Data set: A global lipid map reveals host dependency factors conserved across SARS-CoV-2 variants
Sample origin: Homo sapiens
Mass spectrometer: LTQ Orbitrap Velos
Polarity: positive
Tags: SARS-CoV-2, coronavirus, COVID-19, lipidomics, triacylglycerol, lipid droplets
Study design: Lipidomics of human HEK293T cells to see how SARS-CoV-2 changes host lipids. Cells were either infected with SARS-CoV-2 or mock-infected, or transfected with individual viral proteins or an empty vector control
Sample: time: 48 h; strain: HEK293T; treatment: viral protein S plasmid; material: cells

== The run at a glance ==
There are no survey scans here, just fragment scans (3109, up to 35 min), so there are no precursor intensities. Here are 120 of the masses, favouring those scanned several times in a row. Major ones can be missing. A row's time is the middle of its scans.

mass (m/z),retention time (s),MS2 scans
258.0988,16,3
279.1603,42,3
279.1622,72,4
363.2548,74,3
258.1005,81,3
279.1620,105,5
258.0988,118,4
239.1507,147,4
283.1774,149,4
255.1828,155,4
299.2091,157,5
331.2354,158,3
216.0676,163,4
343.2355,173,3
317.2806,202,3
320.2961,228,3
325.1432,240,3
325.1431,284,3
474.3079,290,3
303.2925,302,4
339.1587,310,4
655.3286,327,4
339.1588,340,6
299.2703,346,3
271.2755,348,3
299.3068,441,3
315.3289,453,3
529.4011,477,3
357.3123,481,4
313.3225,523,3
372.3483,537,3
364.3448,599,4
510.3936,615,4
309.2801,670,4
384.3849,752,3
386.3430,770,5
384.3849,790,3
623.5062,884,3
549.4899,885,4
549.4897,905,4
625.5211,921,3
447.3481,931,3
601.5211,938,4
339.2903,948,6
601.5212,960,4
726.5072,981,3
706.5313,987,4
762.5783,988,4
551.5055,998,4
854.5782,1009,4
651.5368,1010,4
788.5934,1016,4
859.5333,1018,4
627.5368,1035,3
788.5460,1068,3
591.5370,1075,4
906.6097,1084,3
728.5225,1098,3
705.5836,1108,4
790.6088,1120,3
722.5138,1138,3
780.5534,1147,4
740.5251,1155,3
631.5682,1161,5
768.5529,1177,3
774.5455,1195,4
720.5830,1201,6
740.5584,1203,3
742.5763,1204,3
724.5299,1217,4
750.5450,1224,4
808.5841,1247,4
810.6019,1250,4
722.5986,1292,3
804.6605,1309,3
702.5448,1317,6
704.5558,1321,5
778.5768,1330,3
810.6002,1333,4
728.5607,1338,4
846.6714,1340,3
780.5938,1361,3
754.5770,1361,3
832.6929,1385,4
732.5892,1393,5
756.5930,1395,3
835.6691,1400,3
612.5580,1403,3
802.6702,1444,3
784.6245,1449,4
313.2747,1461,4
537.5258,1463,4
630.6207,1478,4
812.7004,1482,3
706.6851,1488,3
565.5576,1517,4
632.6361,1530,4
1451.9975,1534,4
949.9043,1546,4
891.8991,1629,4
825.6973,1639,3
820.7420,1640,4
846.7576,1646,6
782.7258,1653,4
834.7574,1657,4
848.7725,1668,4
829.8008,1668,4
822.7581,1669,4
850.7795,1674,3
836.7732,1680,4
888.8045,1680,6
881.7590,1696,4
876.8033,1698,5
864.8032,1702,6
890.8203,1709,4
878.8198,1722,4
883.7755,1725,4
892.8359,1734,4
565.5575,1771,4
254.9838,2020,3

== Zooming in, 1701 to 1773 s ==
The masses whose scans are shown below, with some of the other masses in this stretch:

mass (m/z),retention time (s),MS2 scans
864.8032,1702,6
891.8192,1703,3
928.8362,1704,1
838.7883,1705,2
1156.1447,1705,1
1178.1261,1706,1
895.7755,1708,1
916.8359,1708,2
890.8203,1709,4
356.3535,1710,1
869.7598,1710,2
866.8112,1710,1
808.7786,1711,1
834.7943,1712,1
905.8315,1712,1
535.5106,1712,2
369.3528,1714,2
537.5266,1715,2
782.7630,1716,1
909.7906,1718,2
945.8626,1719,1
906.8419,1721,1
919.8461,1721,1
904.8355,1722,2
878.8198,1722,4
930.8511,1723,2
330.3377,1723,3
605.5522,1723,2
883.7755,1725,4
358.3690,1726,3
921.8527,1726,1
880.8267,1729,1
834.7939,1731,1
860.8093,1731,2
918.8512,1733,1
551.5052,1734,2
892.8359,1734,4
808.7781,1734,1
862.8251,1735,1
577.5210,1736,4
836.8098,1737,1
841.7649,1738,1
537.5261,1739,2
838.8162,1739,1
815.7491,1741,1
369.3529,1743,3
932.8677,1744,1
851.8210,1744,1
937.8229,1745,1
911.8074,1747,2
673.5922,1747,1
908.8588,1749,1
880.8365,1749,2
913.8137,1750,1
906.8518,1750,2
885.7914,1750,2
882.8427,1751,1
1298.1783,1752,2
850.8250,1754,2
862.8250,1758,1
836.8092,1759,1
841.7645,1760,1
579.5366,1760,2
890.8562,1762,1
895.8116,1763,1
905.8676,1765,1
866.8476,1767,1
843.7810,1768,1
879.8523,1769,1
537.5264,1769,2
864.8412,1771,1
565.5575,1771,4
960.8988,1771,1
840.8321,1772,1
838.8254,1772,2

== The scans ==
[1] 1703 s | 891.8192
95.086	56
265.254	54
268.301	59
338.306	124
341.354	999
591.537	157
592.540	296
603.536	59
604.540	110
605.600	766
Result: Tentative composition C56H108NO6+. What was isolated is the M+1 isotope of that ion.

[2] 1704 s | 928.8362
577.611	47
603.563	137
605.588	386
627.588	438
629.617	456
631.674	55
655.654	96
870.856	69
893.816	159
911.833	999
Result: Tentative composition C59H110NO6+.
Annotated peaks:
605.588 C40H77O3+
911.833 C59H109NO5+•

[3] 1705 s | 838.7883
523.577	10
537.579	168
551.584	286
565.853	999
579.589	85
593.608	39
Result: Tentative composition C52H104NO6+. This scan alone may not settle the call. Much of the strong signal is not assigned to this ion.

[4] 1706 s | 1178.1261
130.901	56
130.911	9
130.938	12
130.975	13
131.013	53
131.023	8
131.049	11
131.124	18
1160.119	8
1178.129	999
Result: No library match. No confident formula. Precursor loses H2O to 1160.119.

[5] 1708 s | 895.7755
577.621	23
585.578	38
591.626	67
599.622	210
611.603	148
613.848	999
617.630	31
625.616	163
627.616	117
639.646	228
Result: Ion formula C56H104NaO6+; adduct and structure open. This scan alone may not settle the call.

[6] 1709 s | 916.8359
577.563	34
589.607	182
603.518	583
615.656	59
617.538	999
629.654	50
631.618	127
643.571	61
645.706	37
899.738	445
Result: Ion formula C58H110NO6+; adduct and structure open. This scan alone may not settle the call.

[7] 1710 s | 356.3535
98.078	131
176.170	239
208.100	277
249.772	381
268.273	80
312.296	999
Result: Ion formula C22H46NO2+; adduct and structure open. Much of the strong signal is not assigned to this ion.

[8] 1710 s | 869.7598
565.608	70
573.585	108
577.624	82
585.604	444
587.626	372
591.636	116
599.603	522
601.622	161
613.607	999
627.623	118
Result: Tentative composition C56H101O6+. This scan alone may not settle the call.

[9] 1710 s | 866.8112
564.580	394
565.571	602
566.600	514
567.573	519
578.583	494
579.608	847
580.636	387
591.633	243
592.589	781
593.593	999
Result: Tentative composition C54H106NO6+. What was isolated is the M+2 isotope of that ion.

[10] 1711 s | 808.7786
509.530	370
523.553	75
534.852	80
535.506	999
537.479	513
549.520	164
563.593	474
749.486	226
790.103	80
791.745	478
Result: Tentative composition C51H102NO5+.

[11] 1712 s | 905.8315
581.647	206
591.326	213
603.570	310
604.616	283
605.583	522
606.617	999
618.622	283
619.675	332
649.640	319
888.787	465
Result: Tentative composition C56H109N2O6+. This ion alone may not settle the call.

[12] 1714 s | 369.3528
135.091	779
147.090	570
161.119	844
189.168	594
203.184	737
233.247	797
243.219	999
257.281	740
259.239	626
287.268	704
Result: Tentative composition C27H45+. This scan alone may not settle the call. Much of the strong signal is not assigned to this ion.

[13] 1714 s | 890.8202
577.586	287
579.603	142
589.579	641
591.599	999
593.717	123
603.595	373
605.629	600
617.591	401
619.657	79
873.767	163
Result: Tentative composition C56H108NO6+.

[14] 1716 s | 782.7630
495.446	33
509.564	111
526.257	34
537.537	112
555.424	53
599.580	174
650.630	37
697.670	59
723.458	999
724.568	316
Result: Tentative composition C49H100NO5+. This scan alone may not settle the call. Much of the strong signal is not assigned to this ion.

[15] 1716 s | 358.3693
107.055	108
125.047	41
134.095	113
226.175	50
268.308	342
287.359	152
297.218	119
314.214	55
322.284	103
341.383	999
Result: Tentative composition C22H48NO2+.

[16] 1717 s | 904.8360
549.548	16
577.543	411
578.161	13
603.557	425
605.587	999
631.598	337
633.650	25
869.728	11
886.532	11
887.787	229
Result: Tentative composition C57H110NO6+.

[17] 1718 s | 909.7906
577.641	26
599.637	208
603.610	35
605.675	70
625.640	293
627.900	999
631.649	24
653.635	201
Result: Ion formula C57H106NaO6+; adduct and structure open. This scan alone may not settle the call.

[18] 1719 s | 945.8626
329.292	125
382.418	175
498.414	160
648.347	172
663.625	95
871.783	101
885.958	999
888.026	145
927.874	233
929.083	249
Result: Tentative composition C59H113N2O6+. This ion alone may not settle the call.

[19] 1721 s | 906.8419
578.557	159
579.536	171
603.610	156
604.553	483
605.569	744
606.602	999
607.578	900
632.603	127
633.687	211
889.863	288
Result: Ion formula C57H110NO6+; adduct and structure open. What was isolated is the M+2 isotope of that ion.

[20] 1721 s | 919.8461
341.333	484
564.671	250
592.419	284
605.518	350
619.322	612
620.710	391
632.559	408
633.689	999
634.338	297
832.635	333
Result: Tentative composition C57H111N2O6+. This ion alone may not settle the call.

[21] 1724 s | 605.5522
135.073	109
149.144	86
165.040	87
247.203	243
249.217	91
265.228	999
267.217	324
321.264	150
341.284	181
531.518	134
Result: Ion formula C39H73O4+; adduct and structure open. This scan alone may not settle the call. Much of the strong signal is not assigned to this ion.

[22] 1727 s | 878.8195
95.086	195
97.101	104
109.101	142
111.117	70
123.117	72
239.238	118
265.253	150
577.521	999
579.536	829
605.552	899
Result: Lipid: TG 52:1 (C55H104O6, [M+NH4]+).
Annotated peaks:
95.086 C7H11+
97.101 C7H13+
109.101 C8H13+
111.117 C8H15+
123.117 C9H15+
239.238 C16H31O+
265.253 C18H33O+
577.521 C37H69O4+
579.536 C37H71O4+
605.552 C39H73O4+

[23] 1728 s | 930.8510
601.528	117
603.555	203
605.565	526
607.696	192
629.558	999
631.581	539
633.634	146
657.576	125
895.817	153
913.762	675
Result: Ion formula C59H112NO6+; adduct and structure open.

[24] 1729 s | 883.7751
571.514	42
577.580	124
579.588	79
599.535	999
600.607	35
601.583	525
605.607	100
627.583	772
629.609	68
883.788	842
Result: Appears at about the same time as scan 22, and together they fit one molecule, C55H104O6, as [M+NH4]+ there and [M+Na]+ here. The ion is then C55H104NaO6+.

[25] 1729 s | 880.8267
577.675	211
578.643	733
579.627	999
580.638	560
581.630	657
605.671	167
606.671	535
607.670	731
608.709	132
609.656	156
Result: Tentative composition C55H108NO6+. What was isolated is the M+2 isotope of that ion.

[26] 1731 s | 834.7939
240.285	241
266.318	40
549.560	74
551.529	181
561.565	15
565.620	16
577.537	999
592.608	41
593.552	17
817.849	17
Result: Tentative composition C53H104NO5+. Much of the strong signal is not assigned to this ion.

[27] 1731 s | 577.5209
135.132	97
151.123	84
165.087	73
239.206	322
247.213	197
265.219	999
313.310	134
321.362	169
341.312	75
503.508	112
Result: Tentative composition C37H69O4+. Much of the strong signal is not assigned to this ion.

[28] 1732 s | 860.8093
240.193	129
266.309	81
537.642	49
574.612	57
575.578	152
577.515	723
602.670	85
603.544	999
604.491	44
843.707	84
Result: Ion formula C55H106NO5+; adduct and structure open.

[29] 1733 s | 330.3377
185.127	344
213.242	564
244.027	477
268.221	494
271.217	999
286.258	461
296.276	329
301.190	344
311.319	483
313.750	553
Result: Tentative composition C20H44NO2+. Much of the strong signal is not assigned to this ion.

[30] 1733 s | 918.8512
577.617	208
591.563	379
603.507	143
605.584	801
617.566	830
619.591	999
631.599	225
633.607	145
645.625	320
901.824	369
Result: Tentative composition C58H112NO6+.

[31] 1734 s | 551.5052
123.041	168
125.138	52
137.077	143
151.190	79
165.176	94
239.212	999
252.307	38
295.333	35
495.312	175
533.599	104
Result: Ion formula C35H67O4+; adduct and structure open. This scan alone may not settle the call.

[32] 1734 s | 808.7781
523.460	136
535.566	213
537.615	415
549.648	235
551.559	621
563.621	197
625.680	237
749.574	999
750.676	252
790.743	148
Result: Tentative composition C51H102NO5+.

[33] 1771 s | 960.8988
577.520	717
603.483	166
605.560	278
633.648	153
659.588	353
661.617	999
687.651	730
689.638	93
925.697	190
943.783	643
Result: Ion formula C61H118NO6+; adduct and structure open. Class: Glycerolipids.
Annotated peaks:
577.520 C37H69O4+
659.588 C42H77NO4+•
661.617 C43H81O4+
687.651 C42H87O6+

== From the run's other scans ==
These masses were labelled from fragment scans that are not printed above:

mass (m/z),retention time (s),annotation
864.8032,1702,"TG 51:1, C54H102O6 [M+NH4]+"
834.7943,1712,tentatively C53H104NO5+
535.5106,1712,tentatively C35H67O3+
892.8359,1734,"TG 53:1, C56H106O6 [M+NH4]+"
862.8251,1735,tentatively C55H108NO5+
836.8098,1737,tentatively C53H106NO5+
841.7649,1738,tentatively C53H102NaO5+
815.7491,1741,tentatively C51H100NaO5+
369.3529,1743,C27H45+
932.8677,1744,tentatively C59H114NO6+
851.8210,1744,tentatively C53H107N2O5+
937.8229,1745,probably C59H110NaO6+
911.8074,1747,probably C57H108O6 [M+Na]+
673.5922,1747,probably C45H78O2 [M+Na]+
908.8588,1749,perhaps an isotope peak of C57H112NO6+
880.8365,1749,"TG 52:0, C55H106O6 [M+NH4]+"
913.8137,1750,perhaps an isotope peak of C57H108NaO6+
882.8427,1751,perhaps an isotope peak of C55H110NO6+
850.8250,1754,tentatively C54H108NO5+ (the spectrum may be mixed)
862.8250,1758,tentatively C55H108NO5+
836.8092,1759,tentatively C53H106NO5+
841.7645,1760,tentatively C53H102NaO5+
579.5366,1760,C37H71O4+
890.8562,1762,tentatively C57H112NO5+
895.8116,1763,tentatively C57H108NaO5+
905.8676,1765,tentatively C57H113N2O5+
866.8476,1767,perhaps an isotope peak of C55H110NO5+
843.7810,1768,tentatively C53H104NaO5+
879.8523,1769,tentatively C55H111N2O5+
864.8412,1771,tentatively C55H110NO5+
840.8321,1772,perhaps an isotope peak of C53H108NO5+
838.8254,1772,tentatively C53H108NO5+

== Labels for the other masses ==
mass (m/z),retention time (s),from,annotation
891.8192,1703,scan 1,perhaps an isotope peak of C56H108NO6+
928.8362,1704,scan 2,tentatively C59H110NO6+
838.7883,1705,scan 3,tentatively C52H104NO6+ (the spectrum may be mixed)
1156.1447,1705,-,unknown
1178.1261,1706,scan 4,unknown
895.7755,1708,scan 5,probably C56H104NaO6+
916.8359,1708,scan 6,probably C58H110NO6+
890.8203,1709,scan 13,tentatively C56H108NO6+
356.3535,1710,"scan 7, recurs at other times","probably C22H46NO2+ (the spectrum may be mixed) (perhaps background, or a peak's tail)"
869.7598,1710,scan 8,tentatively C56H101O6+
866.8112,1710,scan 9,perhaps an isotope peak of C54H106NO6+
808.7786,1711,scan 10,tentatively C51H102NO5+
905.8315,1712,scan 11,tentatively C56H109N2O6+
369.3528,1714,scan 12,tentatively C27H45+ (the spectrum may be mixed)
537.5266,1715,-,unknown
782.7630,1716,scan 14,tentatively C49H100NO5+ (the spectrum may be mixed)
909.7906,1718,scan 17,probably C57H106NaO6+
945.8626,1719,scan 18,tentatively C59H113N2O6+
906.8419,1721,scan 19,perhaps an isotope peak of C57H110NO6+
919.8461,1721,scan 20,tentatively C57H111N2O6+
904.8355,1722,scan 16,tentatively C57H110NO6+
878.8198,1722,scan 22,"TG 52:1, C55H104O6 [M+NH4]+"
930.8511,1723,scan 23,probably C59H112NO6+
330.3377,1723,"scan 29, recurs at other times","tentatively C20H44NO2+ (the spectrum may be mixed) (perhaps background, or a peak's tail)"
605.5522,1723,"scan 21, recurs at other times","probably C39H73O4+ (the spectrum may be mixed) (perhaps background, or a peak's tail)"
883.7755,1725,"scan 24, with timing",probably [M+Na]+ of the molecule that gives 878.8198 (TG 52:1)
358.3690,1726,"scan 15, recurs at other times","tentatively C22H48NO2+ (perhaps background, or a peak's tail)"
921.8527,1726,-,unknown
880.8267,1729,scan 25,perhaps an isotope peak of C55H108NO6+
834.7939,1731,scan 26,tentatively C53H104NO5+ (the spectrum may be mixed)
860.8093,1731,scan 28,probably C55H106NO5+
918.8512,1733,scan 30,tentatively C58H112NO6+
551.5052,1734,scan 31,probably C35H67O4+
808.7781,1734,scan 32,tentatively C51H102NO5+
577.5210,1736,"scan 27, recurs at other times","tentatively C37H69O4+ (the spectrum may be mixed) (perhaps background, or a peak's tail)"
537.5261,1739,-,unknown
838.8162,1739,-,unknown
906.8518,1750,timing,probably [M+NH4]+ of the molecule that gives 911.8074 (C57H108O6)
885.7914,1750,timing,probably [M+Na]+ of the molecule that gives 880.8365 (TG 52:0)
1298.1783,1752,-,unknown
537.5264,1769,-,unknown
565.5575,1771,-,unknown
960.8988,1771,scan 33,C61H118NO6+

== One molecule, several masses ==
- At 1722 s, 2 masses probably come from one molecule, TG 52:1 (C55H104O6): 878.8198 [M+NH4]+ and 883.7755 [M+Na]+.
- At 1747 s, 2 masses probably come from one molecule, C57H108O6: 911.8074 [M+Na]+ and 906.8518 [M+NH4]+.
- At 1749 s, 2 masses probably come from one molecule, TG 52:0 (C55H106O6): 880.8365 [M+NH4]+ and 885.7914 [M+Na]+.